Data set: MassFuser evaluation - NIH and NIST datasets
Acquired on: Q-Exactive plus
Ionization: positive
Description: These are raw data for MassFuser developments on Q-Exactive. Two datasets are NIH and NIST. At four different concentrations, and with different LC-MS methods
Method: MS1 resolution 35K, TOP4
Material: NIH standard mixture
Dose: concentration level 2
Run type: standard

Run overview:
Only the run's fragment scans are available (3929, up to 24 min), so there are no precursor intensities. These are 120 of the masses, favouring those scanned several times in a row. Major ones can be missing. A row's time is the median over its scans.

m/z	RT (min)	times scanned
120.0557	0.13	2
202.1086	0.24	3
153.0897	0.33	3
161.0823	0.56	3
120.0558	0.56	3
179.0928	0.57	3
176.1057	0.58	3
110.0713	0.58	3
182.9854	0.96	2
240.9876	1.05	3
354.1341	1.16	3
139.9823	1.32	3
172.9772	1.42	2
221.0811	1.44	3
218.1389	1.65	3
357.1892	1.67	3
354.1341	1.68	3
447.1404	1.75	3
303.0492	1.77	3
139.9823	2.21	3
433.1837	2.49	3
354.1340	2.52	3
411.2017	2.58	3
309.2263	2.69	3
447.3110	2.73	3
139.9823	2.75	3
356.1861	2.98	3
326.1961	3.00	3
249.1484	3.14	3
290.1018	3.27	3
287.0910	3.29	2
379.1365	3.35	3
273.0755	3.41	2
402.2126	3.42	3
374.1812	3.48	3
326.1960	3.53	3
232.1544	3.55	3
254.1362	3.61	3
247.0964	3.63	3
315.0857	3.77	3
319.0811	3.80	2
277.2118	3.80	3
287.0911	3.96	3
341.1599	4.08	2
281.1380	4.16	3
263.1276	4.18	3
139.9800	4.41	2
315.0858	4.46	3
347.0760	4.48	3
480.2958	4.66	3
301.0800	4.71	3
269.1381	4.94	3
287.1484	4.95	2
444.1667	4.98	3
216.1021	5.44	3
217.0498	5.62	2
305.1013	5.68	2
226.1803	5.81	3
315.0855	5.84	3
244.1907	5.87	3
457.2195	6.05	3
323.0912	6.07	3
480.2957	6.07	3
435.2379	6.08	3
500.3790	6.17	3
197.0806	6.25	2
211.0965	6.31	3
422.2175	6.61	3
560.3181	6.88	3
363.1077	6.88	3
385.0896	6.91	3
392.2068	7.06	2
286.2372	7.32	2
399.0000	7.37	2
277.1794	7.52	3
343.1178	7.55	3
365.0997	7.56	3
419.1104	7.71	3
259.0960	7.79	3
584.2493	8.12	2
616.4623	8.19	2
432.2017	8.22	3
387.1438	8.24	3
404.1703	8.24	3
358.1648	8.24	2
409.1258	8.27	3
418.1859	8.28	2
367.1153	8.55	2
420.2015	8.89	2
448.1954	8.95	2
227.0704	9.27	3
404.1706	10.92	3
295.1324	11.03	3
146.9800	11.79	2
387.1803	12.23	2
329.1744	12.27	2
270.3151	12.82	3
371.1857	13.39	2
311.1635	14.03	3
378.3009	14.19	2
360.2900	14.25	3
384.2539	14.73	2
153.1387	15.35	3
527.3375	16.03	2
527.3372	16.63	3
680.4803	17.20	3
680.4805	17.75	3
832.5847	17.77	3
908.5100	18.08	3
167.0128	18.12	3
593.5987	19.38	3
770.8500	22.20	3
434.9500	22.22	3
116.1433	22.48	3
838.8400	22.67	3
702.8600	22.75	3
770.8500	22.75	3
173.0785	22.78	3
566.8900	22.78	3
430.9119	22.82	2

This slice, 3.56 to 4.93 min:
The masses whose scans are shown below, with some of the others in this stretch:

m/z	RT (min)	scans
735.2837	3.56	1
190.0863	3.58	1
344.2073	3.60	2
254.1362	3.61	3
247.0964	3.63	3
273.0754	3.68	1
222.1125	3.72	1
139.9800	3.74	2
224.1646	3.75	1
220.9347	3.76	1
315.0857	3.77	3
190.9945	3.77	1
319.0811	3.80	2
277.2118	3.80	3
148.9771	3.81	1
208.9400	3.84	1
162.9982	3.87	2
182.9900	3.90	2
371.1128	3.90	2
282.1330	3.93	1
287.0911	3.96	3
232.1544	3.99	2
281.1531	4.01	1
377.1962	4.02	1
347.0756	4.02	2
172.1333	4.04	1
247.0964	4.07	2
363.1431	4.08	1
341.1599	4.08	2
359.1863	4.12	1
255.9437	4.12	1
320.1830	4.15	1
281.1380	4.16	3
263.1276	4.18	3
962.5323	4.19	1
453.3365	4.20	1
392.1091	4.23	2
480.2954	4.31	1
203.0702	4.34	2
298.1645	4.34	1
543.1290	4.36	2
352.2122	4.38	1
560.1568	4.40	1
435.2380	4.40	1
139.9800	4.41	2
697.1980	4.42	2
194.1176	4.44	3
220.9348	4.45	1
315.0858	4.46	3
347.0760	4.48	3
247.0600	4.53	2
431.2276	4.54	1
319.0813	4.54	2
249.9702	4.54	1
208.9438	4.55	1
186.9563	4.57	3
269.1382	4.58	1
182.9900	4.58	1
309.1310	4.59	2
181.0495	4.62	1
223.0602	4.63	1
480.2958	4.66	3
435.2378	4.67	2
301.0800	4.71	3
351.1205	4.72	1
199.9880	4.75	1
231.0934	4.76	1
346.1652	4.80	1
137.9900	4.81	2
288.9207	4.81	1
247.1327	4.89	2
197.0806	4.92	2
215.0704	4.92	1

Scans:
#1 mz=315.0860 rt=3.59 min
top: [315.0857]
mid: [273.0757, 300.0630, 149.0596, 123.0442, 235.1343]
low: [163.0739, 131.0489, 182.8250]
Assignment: Best ion formula, uncertain: C17H15O6+. (p = 0.89).
Assigned peaks: 123.0442 C7H7O2+; 131.0489 C9H7O+; 149.0596 C9H9O2+; 273.0757 C15H13O5+ (loss of C2H2O); 300.0630 C16H12O6+•; 315.0857 C17H15O6+ precursor

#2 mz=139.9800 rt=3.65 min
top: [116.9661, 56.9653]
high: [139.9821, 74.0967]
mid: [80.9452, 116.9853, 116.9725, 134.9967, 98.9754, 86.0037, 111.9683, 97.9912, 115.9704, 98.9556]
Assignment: Reads as inorganic or metal-containing ion. (p = 0.80)

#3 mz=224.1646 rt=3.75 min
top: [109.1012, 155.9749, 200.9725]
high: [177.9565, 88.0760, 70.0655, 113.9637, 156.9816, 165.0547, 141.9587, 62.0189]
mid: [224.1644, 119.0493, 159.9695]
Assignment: Best ion formula, uncertain: C13H22NO2+. Much of the strong signal is not assigned to this ion.

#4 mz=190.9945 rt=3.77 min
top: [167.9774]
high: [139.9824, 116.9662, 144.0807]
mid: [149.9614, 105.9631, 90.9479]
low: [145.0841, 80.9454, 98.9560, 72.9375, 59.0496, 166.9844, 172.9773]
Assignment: Reads as inorganic or metal-containing ion. (p = 0.80)

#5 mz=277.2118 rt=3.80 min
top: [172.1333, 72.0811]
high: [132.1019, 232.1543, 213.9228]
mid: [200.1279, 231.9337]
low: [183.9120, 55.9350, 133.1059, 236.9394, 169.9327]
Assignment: Best ion formula, uncertain: C13H29N2O4+. (p = 0.88). Class: Carboxylic acids and derivatives.
Assigned peaks: 72.0811 C4H10N+; 132.1019 C6H14NO2+; 172.1333 C9H18NO2+; 200.1279 C10H18NO3+; 232.1543 C11H22NO4+ (loss of C2H7N)

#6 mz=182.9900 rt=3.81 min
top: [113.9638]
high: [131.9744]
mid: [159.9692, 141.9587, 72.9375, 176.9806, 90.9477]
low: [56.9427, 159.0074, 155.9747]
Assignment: Reads as inorganic or metal-containing ion. (p = 0.80)

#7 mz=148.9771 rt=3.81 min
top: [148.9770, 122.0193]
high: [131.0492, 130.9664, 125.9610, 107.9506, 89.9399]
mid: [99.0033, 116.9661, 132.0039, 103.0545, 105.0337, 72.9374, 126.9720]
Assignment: Reads as inorganic or metal-containing ion. (p = 0.80)

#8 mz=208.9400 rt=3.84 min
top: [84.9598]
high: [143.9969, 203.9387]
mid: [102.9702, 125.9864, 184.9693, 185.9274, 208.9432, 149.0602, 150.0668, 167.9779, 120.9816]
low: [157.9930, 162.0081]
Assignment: Reads as inorganic or metal-containing ion. (p = 0.80)

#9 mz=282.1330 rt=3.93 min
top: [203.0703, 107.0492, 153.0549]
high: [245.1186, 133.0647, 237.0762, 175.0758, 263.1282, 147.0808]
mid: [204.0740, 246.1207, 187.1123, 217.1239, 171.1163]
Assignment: Best ion formula, uncertain: C14H20NO5+. This scan alone may not settle the call. (p = 0.59).
Assigned peaks: 107.0492 C7H7O+; 133.0647 C9H9O+; 147.0808 C10H11O+; 153.0549 C8H9O3+; 171.1163 C13H15+; 175.0758 C11H11O2+; 187.1123 C13H15O+ (loss of CH5NO4); 203.0703 C12H11O3+; 237.0762 C12H13O5+ (loss of C2H7N)

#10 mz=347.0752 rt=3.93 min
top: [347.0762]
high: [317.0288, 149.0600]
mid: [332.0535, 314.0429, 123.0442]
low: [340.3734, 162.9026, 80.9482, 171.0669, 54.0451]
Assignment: [M+H]+ of C17H14O8; a weak lead is COc1c(O)c(OC)c2oc(-c3ccc(O)c(O)c3)cc(=O)c2c1O or something close to it. (p = 0.62).
Assigned peaks: 123.0442 C7H7O2+; 149.0600 C9H9O2+; 314.0429 C16H10O7+•; 317.0288 C15H9O8+ (loss of C2H6); 332.0535 C16H12O8+•; 347.0762 C17H15O8+ precursor

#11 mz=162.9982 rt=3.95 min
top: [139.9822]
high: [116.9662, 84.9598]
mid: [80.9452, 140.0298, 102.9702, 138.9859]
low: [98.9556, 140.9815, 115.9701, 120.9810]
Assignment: Reads as inorganic or metal-containing ion. This scan alone may not settle the call. (p = 0.78)

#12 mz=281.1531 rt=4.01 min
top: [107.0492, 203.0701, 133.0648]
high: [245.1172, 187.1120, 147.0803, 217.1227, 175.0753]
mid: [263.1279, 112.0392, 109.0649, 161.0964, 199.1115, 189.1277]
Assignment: Best ion formula, uncertain: C19H21O2+. (p = 0.52).
Assigned peaks: 107.0492 C7H7O+; 109.0649 C7H9O+; 133.0648 C9H9O+; 147.0803 C10H11O+; 161.0964 C11H13O+; 175.0753 C11H11O2+; 187.1120 C13H15O+ (loss of C6H6O); 189.1277 C13H17O+ (loss of C6H4O); 199.1115 C14H15O+ (loss of C5H6O); 217.1227 C14H17O2+ (loss of C5H4)

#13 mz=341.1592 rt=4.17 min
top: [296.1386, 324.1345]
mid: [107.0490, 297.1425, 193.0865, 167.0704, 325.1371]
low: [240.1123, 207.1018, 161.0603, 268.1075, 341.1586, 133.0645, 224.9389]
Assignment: C18H21N4O3+; most likely C18H20N4O3 as [M+H]+. No structure assigned. (p = 0.78).
Assigned peaks: 107.0490 C7H7O+; 167.0704 C9H11O3+; 193.0865 C11H13O3+; 240.1123 C14H14N3O+; 296.1386 C17H18N3O2+ (loss of CH3NO); 324.1345 C18H18N3O3+ (loss of NH3); 341.1586 C18H21N4O3+ precursor
Chance of each structure for C18H20N4O3 [M+H]+: 0.18 aurantiomide C, CC(C)C=C1NC(=O)C(CCC(N)=O)n2c1nc1ccccc1c2=O; 0.82 something else

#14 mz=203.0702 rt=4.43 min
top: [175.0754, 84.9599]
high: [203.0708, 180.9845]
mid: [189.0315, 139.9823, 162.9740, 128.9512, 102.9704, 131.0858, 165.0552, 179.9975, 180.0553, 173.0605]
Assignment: Ion formula C12H11O3+; adduct and structure open. Possibly formed in the source. Much of the strong signal is not assigned to this ion.

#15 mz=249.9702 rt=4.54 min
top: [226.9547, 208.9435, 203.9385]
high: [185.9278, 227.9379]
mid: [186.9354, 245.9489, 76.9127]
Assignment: Reads as inorganic or metal-containing ion. (p = 0.80)

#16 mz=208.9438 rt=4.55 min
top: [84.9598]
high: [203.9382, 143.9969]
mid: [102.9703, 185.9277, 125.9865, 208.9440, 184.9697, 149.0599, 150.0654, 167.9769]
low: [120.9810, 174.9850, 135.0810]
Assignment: Reads as inorganic or metal-containing ion. (p = 0.80)

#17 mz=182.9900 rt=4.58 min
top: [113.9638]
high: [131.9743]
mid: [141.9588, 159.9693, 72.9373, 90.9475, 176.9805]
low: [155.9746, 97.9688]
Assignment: Reads as inorganic or metal-containing ion. (p = 0.80)

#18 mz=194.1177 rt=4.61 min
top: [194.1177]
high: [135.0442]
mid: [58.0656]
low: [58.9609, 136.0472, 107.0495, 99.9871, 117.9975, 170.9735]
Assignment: Tentatively (4-carboxyphenyl)methyl-trimethylazanium, C[N+](C)(C)Cc1ccc(C(=O)O)cc1 (C11H16NO2, [M]+). (p = 0.56).
Assigned peaks: 58.0656 C3H8N+; 107.0495 C7H7O+ (loss of C4H9NO); 135.0442 C8H7O2+ (loss of C3H9N); 194.1177 C11H16NO2+ precursor
Chance of each structure for C11H16NO2 [M]+: 0.56 (4-carboxyphenyl)methyl-trimethylazanium, C[N+](C)(C)Cc1ccc(C(=O)O)cc1; 0.06 (3-carboxyphenyl)methyl-trimethylazanium, C[N+](C)(C)Cc1cccc(C(=O)O)c1; 0.38 something else

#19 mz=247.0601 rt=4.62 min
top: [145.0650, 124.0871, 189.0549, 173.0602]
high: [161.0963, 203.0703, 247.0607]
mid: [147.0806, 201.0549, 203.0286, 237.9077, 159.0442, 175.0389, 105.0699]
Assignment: C13H11O5+; most likely C13H10O5 as [M+H]+. No structure assigned. (p = 0.80).
Assigned peaks: 145.0650 C10H9O+; 147.0806 C10H11O+ (loss of C3O4); 159.0442 C10H7O2+ (loss of C3H4O3); 173.0602 C11H9O2+ (loss of C2H2O3); 175.0389 C10H7O3+ (loss of C3H4O2); 189.0549 C11H9O3+ (loss of C2H2O2); 201.0549 C12H9O3+ (loss of CH2O2); 203.0703 C12H11O3+ (loss of CO2); 247.0607 C13H11O5+ precursor
Chance of each structure for C13H10O5 [M+H]+: 0.26 O=C1OCC2C(=O)c3cc4c(cc3CC12)OCO4; 0.24 O=C1OCC2C3OC(c4cc5c(cc43)OCO5)C12; 0.50 something else

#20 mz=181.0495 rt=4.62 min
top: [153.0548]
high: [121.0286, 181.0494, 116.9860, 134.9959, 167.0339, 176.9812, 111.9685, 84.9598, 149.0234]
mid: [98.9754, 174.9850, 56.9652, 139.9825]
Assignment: Ion formula C9H9O4+; adduct and structure open. Much of the strong signal is not assigned to this ion.

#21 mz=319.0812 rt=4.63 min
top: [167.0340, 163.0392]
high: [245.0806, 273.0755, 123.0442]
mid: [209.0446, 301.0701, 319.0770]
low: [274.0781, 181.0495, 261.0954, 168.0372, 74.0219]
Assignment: Tentatively COc1cc(O)c2c(c1)OC(c1ccc(O)c(O)c1)C(O)C2=O (C16H14O7, [M+H]+). (p = 0.57). Class: Flavonoids.
Assigned peaks: 123.0442 C7H7O2+; 163.0392 C9H7O3+; 167.0340 C8H7O4+; 181.0495 C9H9O4+; 209.0446 C10H9O5+; 245.0806 C14H13O4+ (loss of C2H2O3); 273.0755 C15H13O5+ (loss of CH2O2); 301.0701 C16H13O6+ (loss of H2O)
Chance of each structure for C16H14O7 [M+H]+: 0.57 COc1cc(O)c2c(c1)OC(c1ccc(O)c(O)c1)C(O)C2=O; 0.11 Cc1c(O)cc2c(c1O)C(=O)C(O)C(c1ccc(O)c(O)c1)O2; 0.05 Cc1c(O)cc(O)c2c1OC(c1ccc(O)c(O)c1)C(O)C2=O; 0.27 something else

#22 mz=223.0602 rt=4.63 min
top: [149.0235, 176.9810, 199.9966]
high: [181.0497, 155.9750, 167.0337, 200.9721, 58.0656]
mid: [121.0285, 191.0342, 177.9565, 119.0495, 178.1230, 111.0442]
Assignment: Ion formula C11H11O5+; adduct and structure open.

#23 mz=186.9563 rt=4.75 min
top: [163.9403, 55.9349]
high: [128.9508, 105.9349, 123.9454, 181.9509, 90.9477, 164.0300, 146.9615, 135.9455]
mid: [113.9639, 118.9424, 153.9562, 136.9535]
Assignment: Reads as inorganic or metal-containing ion. (p = 0.80)

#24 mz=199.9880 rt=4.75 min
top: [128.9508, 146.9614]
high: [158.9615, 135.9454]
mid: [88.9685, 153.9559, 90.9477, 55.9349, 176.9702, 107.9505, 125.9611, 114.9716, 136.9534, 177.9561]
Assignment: Reads as inorganic or metal-containing ion. (p = 0.80)

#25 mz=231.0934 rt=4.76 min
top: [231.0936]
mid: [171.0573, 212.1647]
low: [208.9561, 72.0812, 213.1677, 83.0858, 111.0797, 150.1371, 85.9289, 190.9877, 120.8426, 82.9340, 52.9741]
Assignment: Low-mass fragments fit 72.0812 C4H10N+. No formula scored well. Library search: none.

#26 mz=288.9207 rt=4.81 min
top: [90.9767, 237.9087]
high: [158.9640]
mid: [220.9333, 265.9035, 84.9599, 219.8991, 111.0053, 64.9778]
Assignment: Reads as inorganic or metal-containing ion. (p = 0.80)

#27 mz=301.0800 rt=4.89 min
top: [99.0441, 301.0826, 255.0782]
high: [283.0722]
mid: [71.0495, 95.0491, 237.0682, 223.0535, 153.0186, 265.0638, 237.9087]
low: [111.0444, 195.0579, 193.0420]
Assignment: Low-mass fragments fit 99.0441 C5H7O2+, 95.0491 C6H7O+, 71.0495 C4H7O+. No formula scored well. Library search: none.

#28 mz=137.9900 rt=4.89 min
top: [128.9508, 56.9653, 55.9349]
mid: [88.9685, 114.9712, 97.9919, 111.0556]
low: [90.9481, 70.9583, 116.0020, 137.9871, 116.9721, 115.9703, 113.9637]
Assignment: Reads as inorganic or metal-containing ion. (p = 0.80)

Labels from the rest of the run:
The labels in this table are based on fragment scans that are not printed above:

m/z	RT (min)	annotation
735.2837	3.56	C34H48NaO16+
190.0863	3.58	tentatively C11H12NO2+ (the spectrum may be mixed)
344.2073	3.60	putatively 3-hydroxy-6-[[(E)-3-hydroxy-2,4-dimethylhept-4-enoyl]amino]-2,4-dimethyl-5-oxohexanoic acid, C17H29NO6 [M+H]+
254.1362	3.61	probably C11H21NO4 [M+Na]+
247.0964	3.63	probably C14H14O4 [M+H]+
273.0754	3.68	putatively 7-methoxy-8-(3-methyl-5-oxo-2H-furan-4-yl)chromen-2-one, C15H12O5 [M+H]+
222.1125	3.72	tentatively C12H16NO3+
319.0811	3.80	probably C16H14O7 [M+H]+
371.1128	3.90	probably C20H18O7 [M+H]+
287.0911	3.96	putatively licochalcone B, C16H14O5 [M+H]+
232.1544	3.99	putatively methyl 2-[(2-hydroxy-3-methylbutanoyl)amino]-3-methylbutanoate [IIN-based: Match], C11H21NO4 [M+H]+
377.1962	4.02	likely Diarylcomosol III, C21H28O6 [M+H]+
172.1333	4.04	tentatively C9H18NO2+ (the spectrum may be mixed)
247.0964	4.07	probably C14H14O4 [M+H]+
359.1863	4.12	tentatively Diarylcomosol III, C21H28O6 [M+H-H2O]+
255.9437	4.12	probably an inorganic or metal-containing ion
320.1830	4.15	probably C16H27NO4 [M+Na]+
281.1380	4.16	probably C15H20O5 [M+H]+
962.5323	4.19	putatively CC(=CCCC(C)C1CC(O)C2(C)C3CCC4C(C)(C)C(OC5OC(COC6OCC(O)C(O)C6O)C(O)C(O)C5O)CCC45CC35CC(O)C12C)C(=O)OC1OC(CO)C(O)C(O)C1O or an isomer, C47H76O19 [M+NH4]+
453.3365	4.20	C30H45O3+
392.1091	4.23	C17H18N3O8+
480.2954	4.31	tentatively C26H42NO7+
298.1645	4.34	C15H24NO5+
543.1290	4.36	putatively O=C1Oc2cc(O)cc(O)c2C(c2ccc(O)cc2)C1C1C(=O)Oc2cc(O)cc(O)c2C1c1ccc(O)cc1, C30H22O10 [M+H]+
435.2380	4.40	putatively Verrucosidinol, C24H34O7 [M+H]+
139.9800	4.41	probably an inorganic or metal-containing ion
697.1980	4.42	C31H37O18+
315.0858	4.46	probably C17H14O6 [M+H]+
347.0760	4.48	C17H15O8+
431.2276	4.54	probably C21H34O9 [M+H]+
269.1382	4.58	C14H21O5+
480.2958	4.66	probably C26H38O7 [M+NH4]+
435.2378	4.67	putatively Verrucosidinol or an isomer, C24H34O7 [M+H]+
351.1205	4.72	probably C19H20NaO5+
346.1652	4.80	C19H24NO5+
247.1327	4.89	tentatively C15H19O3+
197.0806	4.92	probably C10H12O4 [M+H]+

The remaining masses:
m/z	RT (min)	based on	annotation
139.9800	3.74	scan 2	probably an inorganic or metal-containing ion
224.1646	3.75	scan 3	tentatively C13H22NO2+ (the spectrum may be mixed)
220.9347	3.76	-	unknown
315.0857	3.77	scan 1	tentatively C17H15O6+
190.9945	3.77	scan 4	probably an inorganic or metal-containing ion
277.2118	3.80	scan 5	tentatively C13H29N2O4+
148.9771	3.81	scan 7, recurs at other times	probably an inorganic or metal-containing ion (perhaps background, or a peak's tail)
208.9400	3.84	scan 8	probably an inorganic or metal-containing ion
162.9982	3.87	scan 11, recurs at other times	probably an inorganic or metal-containing ion (perhaps background, or a peak's tail)
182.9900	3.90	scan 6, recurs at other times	probably an inorganic or metal-containing ion (perhaps background, or a peak's tail)
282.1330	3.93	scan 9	tentatively C14H20NO5+
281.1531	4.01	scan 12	tentatively C19H21O2+
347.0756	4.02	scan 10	tentatively COc1c(O)c(OC)c2oc(-c3ccc(O)c(O)c3)cc(=O)c2c1O or an isomer, C17H14O8 [M+H]+
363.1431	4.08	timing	probably [M+Na]+ of the molecule that gives 341.1599 (C18H20N4O3)
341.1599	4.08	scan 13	probably C18H20N4O3 [M+H]+
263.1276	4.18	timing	probably [M+H-H2O]+ of the molecule that gives 281.1380 (C15H20O5)
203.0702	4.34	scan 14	probably C12H11O3+ (the spectrum may be mixed)
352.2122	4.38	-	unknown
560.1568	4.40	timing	probably [M+NH4]+ of the molecule that gives 543.1290 (C30H22O10)
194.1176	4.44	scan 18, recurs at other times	tentatively (4-carboxyphenyl)methyl-trimethylazanium, C11H16NO2 [M]+, usually a lab contaminant (perhaps background, or a peak's tail)
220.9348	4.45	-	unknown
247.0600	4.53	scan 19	probably C13H10O5 [M+H]+
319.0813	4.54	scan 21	tentatively COc1cc(O)c2c(c1)OC(c1ccc(O)c(O)c1)C(O)C2=O, C16H14O7 [M+H]+
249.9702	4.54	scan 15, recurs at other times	probably an inorganic or metal-containing ion (perhaps background, or a peak's tail)
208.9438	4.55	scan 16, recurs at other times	probably an inorganic or metal-containing ion (perhaps background, or a peak's tail)
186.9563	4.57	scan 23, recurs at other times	probably an inorganic or metal-containing ion (perhaps background, or a peak's tail)
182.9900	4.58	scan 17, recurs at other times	probably an inorganic or metal-containing ion (perhaps background, or a peak's tail)
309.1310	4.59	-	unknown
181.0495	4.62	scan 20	probably C9H9O4+ (the spectrum may be mixed)
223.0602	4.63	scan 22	probably C11H11O5+
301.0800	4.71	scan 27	unknown
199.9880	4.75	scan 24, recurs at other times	probably an inorganic or metal-containing ion (perhaps background, or a peak's tail)
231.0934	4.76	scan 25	unknown
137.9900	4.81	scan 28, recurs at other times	probably an inorganic or metal-containing ion (perhaps background, or a peak's tail)
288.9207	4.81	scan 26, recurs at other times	probably an inorganic or metal-containing ion (perhaps background, or a peak's tail)
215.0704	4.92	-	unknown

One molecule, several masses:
- At 4.08 min, 2 masses probably come from one molecule, C18H20N4O3: 341.1599 [M+H]+ and 363.1431 [M+Na]+.
- At 4.16 min, 2 masses probably come from one molecule, C15H20O5: 281.1380 [M+H]+ and 263.1276 [M+H-H2O]+.
- At 4.36 min, 2 masses probably come from one molecule, putatively O=C1Oc2cc(O)cc(O)c2C(c2ccc(O)cc2)C1C1C(=O)Oc2cc(O)cc(O)c2C1c1ccc(O)cc1 (C30H22O10): 543.1290 [M+H]+ and 560.1568 [M+NH4]+.